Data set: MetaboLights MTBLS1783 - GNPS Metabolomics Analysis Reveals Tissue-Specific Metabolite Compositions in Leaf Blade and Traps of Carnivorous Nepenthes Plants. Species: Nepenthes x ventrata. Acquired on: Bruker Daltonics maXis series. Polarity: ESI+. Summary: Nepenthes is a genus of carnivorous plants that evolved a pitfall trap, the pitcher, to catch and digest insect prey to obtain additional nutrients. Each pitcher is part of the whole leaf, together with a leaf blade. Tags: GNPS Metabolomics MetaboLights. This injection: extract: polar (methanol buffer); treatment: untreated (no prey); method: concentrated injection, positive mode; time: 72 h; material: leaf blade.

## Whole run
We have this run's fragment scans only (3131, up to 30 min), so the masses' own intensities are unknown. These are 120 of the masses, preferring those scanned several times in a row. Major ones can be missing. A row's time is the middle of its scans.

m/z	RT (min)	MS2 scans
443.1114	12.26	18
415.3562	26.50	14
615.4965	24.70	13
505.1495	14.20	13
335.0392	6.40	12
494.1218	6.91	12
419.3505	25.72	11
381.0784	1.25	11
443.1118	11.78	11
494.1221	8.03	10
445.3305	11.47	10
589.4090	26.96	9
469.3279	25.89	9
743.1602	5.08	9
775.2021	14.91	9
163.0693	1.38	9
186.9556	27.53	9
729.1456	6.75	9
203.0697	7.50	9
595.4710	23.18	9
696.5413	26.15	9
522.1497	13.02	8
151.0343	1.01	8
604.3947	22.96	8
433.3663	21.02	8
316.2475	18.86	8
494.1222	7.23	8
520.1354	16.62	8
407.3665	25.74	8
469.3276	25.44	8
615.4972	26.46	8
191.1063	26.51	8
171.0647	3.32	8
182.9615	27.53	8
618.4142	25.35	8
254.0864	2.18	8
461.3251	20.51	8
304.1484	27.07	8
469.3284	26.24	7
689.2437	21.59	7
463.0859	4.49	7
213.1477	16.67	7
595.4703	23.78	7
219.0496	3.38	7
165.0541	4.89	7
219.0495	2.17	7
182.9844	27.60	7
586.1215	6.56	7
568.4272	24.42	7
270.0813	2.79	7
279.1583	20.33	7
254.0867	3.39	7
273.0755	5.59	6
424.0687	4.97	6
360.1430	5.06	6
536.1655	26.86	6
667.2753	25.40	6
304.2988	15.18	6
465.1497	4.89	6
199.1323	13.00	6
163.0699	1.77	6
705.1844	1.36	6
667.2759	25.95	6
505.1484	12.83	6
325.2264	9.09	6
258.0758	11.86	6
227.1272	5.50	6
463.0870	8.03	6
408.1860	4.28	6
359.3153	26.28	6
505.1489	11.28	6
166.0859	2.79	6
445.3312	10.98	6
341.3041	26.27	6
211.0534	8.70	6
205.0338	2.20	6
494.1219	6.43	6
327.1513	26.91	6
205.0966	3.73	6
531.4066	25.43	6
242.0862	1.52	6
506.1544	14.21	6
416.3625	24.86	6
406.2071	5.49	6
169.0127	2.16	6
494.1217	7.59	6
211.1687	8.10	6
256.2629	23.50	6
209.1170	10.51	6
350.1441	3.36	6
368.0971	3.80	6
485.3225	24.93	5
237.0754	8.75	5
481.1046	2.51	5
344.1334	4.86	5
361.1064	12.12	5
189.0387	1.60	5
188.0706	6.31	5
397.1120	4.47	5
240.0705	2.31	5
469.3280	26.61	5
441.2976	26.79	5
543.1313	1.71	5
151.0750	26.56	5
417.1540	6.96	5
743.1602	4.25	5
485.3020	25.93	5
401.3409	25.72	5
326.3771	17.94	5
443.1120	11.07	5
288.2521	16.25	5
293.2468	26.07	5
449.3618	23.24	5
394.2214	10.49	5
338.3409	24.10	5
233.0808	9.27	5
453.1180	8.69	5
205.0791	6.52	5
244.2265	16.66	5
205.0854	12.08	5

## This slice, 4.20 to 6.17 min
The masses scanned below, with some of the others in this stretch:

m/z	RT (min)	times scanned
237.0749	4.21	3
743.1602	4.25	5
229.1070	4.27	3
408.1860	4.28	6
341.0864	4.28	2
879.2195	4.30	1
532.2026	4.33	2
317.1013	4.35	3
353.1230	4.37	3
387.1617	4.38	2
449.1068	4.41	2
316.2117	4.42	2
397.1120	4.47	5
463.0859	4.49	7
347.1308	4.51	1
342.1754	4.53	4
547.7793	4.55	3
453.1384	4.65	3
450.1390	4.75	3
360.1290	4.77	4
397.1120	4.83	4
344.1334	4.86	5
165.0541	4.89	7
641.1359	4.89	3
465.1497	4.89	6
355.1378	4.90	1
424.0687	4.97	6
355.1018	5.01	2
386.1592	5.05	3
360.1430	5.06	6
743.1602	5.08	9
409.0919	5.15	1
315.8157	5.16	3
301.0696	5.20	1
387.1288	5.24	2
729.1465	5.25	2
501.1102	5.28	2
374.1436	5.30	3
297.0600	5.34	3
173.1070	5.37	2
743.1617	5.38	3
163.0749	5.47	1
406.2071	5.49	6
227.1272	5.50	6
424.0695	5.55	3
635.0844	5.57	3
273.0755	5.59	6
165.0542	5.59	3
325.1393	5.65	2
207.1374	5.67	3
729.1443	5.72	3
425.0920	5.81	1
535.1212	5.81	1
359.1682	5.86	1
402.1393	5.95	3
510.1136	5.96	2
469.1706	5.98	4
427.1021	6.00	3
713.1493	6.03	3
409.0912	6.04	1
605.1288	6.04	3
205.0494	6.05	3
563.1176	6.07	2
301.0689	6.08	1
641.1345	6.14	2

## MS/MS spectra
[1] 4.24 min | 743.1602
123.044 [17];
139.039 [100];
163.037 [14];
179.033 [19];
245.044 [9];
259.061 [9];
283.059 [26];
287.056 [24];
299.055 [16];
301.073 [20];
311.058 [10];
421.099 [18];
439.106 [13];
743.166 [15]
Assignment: Ion formula probably C35H35O16S+. This scan alone may not settle the call. Estimated probability 0.79.
Assigned peaks:
  m/z 743.166 precursor
  m/z 311.058 C14H15O6S+
  m/z 301.073 C13H17O6S+
  m/z 299.055 C16H11O6+
  m/z 287.056 C15H11O6+
  m/z 283.059 C16H11O5+
  m/z 259.061 C11H15O5S+
  m/z 245.044 C13H9O5+
  m/z 179.033 C9H7O4+
  m/z 139.039 C7H7O3+
  m/z 123.044 C7H7O2+

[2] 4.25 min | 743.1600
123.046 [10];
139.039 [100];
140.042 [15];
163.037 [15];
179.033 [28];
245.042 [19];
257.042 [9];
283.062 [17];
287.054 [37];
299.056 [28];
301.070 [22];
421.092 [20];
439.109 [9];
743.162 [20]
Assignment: Ion formula probably C35H35O16S+. This scan alone may not settle the call. Estimated probability 0.79.
Assigned peaks:
  m/z 743.162 precursor
  m/z 301.070 C16H13O6+
  m/z 287.054 C15H11O6+
  m/z 283.062 C13H15O5S+
  m/z 245.042 C17H9S+
  m/z 179.033 C9H7O4+
  m/z 139.039 C7H7O3+

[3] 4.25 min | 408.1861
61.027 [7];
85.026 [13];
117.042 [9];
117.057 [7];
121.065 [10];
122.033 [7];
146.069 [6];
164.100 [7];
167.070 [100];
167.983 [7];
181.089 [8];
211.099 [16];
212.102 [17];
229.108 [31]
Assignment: Ion formula C17H30NO10+; adduct and structure open. This scan alone may not settle the call. Estimated probability 0.98.
Assigned peaks:
  m/z 229.108 C14H15NO2+•
  m/z 211.099 C14H13NO+•
  m/z 167.070 C9H11O3+
  m/z 121.065 C8H9O+

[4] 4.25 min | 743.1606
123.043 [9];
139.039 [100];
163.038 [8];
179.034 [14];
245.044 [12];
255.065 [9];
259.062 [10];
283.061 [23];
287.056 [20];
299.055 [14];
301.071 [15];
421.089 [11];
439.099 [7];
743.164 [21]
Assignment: Ion formula probably C35H35O16S+. This scan alone may not settle the call. Estimated probability 0.79.
Assigned peaks:
  m/z 743.164 precursor
  m/z 301.071 C16H13O6+
  m/z 299.055 C16H11O6+
  m/z 287.056 C15H11O6+
  m/z 283.061 C16H11O5+
  m/z 259.062 C11H15O5S+
  m/z 255.065 C15H11O4+
  m/z 245.044 C13H9O5+
  m/z 179.034 C9H7O4+
  m/z 163.038 C9H7O3+
  m/z 139.039 C7H7O3+
  m/z 123.043 C7H7O2+

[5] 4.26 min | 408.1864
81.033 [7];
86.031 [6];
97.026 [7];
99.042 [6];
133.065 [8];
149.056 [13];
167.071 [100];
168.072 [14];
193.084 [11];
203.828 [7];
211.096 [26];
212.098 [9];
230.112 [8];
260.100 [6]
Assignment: Ion formula C17H30NO10+; adduct and structure open. This scan alone may not settle the call.

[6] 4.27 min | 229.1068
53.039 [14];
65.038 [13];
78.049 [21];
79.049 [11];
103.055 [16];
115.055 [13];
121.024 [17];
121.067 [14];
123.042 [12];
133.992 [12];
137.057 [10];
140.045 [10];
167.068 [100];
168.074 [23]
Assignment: C11H17O5+; most likely C11H16O5 as [M+H]+. No structure assigned. Some main peaks are unassigned, so the spectrum may be mixed.

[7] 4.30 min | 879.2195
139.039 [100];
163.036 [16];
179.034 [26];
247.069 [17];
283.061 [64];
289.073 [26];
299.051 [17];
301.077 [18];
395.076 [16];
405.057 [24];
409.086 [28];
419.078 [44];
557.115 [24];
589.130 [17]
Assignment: Ion formula probably C43H43O18S+. This scan alone may not settle the call. Estimated probability 0.74.
Assigned peaks:
  m/z 395.076 C21H15O8+
  m/z 301.077 C9H17O11+
  m/z 299.051 C20H11OS+
  m/z 289.073 C12H17O6S+
  m/z 283.061 C16H11O5+
  m/z 139.039 C7H7O3+

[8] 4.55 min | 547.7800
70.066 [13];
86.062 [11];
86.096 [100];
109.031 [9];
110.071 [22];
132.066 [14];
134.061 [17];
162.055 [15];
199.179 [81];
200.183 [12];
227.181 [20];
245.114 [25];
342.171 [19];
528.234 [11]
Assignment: Small ions: 132.066 C5H10NO3+, 86.096 C5H12N+.

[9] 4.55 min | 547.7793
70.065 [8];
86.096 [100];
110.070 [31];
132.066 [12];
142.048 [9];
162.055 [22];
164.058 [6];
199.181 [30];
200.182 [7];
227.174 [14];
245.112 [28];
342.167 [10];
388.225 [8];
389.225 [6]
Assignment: Small ions: 132.066 C5H10NO3+, 110.070 C5H8N3+, 86.096 C5H12N+, 70.065 C4H8N+.

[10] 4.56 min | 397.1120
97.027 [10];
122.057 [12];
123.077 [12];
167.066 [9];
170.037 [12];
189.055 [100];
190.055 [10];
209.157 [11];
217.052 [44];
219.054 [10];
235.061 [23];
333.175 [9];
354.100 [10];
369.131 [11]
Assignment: Ion formula probably C18H21O10+. This scan alone may not settle the call.

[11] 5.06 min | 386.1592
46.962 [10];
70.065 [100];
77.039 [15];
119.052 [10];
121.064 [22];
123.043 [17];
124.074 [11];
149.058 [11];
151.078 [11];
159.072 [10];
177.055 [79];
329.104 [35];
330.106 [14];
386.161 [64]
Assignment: C21H24NO6+; most likely C21H23NO6 as [M+H]+. No structure assigned. This scan alone may not settle the call. Estimated probability 0.80.
Assigned peaks:
  m/z 386.161 precursor
  m/z 177.055 C10H9O3+
  m/z 123.043 C7H7O2+
  m/z 121.064 C8H9O+
  m/z 77.039 C6H5+
  m/z 70.065 C4H8N+

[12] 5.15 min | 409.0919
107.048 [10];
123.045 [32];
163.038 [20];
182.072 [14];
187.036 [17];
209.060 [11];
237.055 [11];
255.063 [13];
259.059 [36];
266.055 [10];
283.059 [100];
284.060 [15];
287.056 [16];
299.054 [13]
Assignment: Unassigned.

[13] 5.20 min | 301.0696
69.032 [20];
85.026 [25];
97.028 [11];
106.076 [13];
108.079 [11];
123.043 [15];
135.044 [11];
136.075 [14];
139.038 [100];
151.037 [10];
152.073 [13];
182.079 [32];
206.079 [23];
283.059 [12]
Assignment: Ion formula C16H13O6+; adduct and structure open. Some main peaks are unassigned, so the spectrum may be mixed.

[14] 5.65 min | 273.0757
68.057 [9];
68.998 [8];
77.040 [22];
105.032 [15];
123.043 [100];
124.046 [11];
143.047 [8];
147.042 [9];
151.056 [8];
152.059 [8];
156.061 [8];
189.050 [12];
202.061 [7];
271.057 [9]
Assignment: Ion formula probably C15H13O5+. This scan alone may not settle the call. Estimated probability 0.89.
Assigned peaks:
  m/z 123.043 C7H7O2+

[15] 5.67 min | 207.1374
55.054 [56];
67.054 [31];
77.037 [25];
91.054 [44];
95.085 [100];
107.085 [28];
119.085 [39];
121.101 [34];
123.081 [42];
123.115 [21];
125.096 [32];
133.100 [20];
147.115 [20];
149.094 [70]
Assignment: C13H19O2+; most likely C13H18O2 as [M+H]+. No structure assigned. Estimated probability 0.77.
Assigned peaks:
  m/z 133.100 C10H13+
  m/z 125.096 C8H13O+
  m/z 121.101 C9H13+
  m/z 119.085 C9H11+
  m/z 107.085 C8H11+
  m/z 95.085 C7H11+
  m/z 91.054 C7H7+
  m/z 67.054 C5H7+
  m/z 55.054 C4H7+
Possible structures for C13H18O2 [M+H]+ (probability):
  4-Oxo-b-ionone, CC(=O)C=CC1=C(C)C(=O)CCC1(C)C (6%)
  3,5,5-trimethyl-4-[(E)-3-oxobut-1-enyl]cyclohex-3-en-1-one, CC(=O)C=CC1=C(C)CC(=O)CC1(C)C (4%)
  not listed (90%)

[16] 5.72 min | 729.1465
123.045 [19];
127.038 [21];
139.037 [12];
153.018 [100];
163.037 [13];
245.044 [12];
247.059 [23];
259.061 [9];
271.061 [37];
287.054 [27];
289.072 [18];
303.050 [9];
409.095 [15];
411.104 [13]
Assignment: C37H29O16+; most likely C37H28O16 as [M+H]+. No structure assigned. Estimated probability 0.78.
Assigned peaks:
  m/z 411.104 C22H19O8+
  m/z 303.050 C15H11O7+
  m/z 287.054 C15H11O6+
  m/z 271.061 C15H11O5+
  m/z 259.061 C14H11O5+
  m/z 247.059 C13H11O5+
  m/z 245.044 C13H9O5+
  m/z 163.037 C9H7O3+
  m/z 153.018 C7H5O4+
  m/z 127.038 C6H7O3+

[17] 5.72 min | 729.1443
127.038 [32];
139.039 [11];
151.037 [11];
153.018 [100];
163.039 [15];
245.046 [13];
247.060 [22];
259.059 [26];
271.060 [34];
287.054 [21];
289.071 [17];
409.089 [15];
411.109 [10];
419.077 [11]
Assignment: C37H29O16+; most likely C37H28O16 as [M+H]+. No structure assigned. Estimated probability 0.78.
Assigned peaks:
  m/z 419.077 C23H15O8+
  m/z 409.089 C22H17O8+
  m/z 287.054 C15H11O6+
  m/z 271.060 C15H11O5+
  m/z 259.059 C14H11O5+
  m/z 247.060 C13H11O5+
  m/z 163.039 C9H7O3+
  m/z 153.018 C7H5O4+
  m/z 139.039 C7H7O3+
  m/z 127.038 C6H7O3+

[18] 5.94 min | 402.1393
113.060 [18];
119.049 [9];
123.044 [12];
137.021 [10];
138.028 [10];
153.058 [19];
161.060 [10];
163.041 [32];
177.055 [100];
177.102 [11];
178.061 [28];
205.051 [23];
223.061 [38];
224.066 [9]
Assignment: Ion formula probably C17H24NO10+. Estimated probability 0.83.
Assigned peaks:
  m/z 223.061 C14H9NO2+•
  m/z 178.061 C10H10O3+•
  m/z 177.055 C10H9O3+
  m/z 161.060 C10H9O2+
  m/z 123.044 C7H7O2+
  m/z 119.049 C8H7O+
  m/z 113.060 C6H9O2+

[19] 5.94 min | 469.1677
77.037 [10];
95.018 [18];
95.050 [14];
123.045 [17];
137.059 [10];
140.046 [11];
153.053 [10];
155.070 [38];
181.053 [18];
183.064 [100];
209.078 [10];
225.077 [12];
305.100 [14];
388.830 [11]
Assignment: Ion formula probably C22H29O11+. This scan alone may not settle the call. Estimated probability 0.66.
Assigned peaks:
  m/z 305.100 C16H17O6+
  m/z 183.064 C9H11O4+
  m/z 155.070 C8H11O3+
  m/z 140.046 C7H8O3+•
  m/z 137.059 C8H9O2+
  m/z 95.050 C6H7O+

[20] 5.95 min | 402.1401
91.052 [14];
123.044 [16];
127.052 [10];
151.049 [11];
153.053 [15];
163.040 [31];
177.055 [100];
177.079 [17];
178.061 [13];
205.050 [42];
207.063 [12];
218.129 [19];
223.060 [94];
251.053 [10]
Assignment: Ion formula probably C17H24NO10+. This scan alone may not settle the call. Estimated probability 0.87.
Assigned peaks:
  m/z 251.053 C12H11O6+
  m/z 223.060 C11H11O5+
  m/z 218.129 C14H18O2+•
  m/z 177.079 C10H11NO2+•
  m/z 153.053 C8H9O3+
  m/z 123.044 C7H7O2+

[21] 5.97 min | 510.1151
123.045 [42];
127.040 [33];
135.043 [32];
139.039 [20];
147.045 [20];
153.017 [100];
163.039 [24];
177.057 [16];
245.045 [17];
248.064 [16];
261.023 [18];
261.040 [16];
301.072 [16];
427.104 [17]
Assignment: No annotation.

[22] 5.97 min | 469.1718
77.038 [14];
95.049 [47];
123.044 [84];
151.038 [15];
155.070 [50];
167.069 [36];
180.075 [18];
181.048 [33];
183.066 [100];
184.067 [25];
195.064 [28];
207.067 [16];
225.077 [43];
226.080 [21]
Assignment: Ion formula probably C22H29O11+. This scan alone may not settle the call. Estimated probability 0.72.
Assigned peaks:
  m/z 195.064 C10H11O4+
  m/z 183.066 C9H11O4+
  m/z 181.048 C9H9O4+
  m/z 167.069 C9H11O3+
  m/z 155.070 C8H11O3+
  m/z 151.038 C8H7O3+
  m/z 123.044 C7H7O2+
  m/z 95.049 C6H7O+
  m/z 77.038 C6H5+

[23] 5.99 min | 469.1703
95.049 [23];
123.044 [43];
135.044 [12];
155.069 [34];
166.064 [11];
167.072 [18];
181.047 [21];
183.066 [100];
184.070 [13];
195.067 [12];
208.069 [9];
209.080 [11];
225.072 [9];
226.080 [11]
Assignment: Ion formula C22H29O11+; adduct and structure open. This scan alone may not settle the call.

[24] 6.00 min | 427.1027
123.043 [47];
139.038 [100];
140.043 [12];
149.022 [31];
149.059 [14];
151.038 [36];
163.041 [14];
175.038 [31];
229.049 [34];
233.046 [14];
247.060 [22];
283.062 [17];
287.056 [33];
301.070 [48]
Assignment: C22H19O9+; most likely C22H18O9 as [M+H]+. No structure assigned. This scan alone may not settle the call. Estimated probability 0.76.
Assigned peaks:
  m/z 301.070 C16H13O6+
  m/z 247.060 C13H11O5+
  m/z 229.049 C13H9O4+
  m/z 175.038 C10H7O3+
  m/z 151.038 C8H7O3+
  m/z 149.059 C9H9O2+
  m/z 149.022 C8H5O3+
  m/z 139.038 C7H7O3+
  m/z 123.043 C7H7O2+

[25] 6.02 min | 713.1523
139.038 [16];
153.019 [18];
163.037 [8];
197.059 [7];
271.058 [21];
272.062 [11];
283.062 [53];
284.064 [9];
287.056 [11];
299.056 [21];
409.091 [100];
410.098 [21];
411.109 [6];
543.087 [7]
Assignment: C37H29O15+; most likely C37H28O15 as [M+H]+. No structure assigned. Estimated probability 0.85.
Assigned peaks:
  m/z 543.087 C29H19O11+
  m/z 410.098 C22H18O8+•
  m/z 409.091 C22H17O8+
  m/z 271.058 C15H11O5+
  m/z 197.059 C13H9O2+
  m/z 153.019 C7H5O4+
  m/z 139.038 C7H7O3+

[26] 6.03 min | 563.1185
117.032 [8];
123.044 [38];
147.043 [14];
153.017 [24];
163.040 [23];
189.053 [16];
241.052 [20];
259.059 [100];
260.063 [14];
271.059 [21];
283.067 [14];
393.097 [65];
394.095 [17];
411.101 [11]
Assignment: Small ions: 123.044 C7H7O2+.

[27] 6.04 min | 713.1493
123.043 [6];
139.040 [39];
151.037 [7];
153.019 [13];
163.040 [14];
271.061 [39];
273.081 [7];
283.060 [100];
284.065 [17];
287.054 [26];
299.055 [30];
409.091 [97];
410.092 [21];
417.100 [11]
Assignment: C37H29O15+; most likely C37H28O15 as [M+H]+. No structure assigned. Estimated probability 0.87.
Assigned peaks:
  m/z 409.091 C22H17O8+
  m/z 299.055 C16H11O6+
  m/z 287.054 C15H11O6+
  m/z 283.060 C16H11O5+
  m/z 123.043 C7H7O2+

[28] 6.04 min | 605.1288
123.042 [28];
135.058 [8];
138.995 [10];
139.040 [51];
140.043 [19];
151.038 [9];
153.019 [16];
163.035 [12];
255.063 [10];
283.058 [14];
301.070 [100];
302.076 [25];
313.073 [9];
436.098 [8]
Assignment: Ion formula probably C31H25O13+. This scan alone may not settle the call.

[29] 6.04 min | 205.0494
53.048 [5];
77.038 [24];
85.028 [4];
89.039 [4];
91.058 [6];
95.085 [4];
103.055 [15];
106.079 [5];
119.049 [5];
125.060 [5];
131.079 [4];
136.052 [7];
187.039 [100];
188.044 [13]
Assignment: Ion formula C11H9O4+; adduct and structure open. This scan alone may not settle the call.

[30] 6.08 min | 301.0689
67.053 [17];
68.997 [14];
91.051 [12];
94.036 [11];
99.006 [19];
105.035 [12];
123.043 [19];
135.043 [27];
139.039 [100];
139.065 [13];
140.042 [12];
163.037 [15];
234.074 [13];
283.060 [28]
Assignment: Ion formula probably C16H13O6+. Estimated probability 0.87.
Assigned peaks:
  m/z 283.060 C16H11O5+
  m/z 139.039 C7H7O3+
  m/z 135.043 C8H7O2+
  m/z 123.043 C7H7O2+
  m/z 68.997 C3HO2+
  m/z 67.053 C5H7+

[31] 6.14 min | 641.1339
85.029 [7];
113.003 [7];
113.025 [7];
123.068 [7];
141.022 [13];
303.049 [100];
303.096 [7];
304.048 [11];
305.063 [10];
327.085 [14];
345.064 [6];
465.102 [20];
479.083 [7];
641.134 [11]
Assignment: Tentatively Nelumboside, O=C(O)C1OC(Oc2c(-c3ccc(O)c(O)c3)oc3cc(O)cc(O)c3c2=O)C(O)C(O)C1OC1OC(CO)C(O)C(O)C1O or a related isomer (C27H28O18, [M+H]+). Estimated probability 0.51. Class: Flavonoids.
Assigned peaks:
  m/z 641.134 precursor
  m/z 465.102 C21H21O12+
  m/z 345.064 C10H17O13+
  m/z 327.085 C18H15O6+
  m/z 305.063 C15H13O7+
  m/z 303.049 C15H11O7+
  m/z 85.029 C4H5O2+

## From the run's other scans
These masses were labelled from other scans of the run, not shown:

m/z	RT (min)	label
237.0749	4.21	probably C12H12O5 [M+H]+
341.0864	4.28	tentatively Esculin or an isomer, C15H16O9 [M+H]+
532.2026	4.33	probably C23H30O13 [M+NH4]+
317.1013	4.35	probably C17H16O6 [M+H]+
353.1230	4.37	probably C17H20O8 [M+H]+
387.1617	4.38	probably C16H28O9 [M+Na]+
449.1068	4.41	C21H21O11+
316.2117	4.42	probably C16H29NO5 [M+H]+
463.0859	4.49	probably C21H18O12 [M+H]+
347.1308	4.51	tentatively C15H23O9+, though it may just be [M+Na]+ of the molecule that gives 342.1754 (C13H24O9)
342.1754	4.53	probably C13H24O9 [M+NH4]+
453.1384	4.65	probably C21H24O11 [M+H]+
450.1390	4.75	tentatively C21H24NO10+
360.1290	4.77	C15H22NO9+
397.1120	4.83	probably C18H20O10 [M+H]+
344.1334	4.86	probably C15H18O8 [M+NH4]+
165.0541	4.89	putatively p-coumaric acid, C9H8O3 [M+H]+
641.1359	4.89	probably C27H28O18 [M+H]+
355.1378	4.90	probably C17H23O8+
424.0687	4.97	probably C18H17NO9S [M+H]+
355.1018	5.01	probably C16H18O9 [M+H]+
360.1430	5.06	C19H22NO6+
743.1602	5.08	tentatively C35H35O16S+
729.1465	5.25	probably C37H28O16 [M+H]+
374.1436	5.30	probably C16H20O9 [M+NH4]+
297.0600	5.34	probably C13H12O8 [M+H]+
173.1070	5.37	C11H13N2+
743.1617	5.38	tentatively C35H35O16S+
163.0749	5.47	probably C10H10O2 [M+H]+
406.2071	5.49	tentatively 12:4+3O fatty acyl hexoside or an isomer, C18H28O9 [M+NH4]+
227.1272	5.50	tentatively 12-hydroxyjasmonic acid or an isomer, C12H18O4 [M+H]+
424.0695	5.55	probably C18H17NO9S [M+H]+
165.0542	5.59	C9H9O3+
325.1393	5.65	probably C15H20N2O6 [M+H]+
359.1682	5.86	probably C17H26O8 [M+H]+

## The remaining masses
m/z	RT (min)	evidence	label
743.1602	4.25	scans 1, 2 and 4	tentatively C35H35O16S+
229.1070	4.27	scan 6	probably C11H16O5 [M+H]+ (the spectrum may be mixed)
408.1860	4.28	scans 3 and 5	probably C17H30NO10+
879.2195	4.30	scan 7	tentatively C43H43O18S+
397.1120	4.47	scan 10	tentatively C18H21O10+
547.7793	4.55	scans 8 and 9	unassigned
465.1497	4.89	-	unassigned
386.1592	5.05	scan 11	probably C21H23NO6 [M+H]+
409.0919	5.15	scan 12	unassigned
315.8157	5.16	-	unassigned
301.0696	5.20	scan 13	probably C16H13O6+ (the spectrum may be mixed)
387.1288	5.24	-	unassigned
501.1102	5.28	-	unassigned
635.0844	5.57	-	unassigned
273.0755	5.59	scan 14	tentatively C15H13O5+
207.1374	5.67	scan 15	probably C13H18O2 [M+H]+
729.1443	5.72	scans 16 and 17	probably C37H28O16 [M+H]+
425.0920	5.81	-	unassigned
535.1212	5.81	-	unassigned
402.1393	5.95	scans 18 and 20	tentatively C17H24NO10+
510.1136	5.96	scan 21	unassigned
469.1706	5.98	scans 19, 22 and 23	tentatively C22H29O11+
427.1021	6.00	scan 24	probably C22H18O9 [M+H]+
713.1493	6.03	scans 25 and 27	probably C37H28O15 [M+H]+
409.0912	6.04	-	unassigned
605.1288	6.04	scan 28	tentatively C31H25O13+
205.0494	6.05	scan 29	probably C11H9O4+
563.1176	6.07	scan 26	unassigned
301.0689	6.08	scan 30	tentatively C16H13O6+
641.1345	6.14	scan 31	tentatively Nelumboside or an isomer, C27H28O18 [M+H]+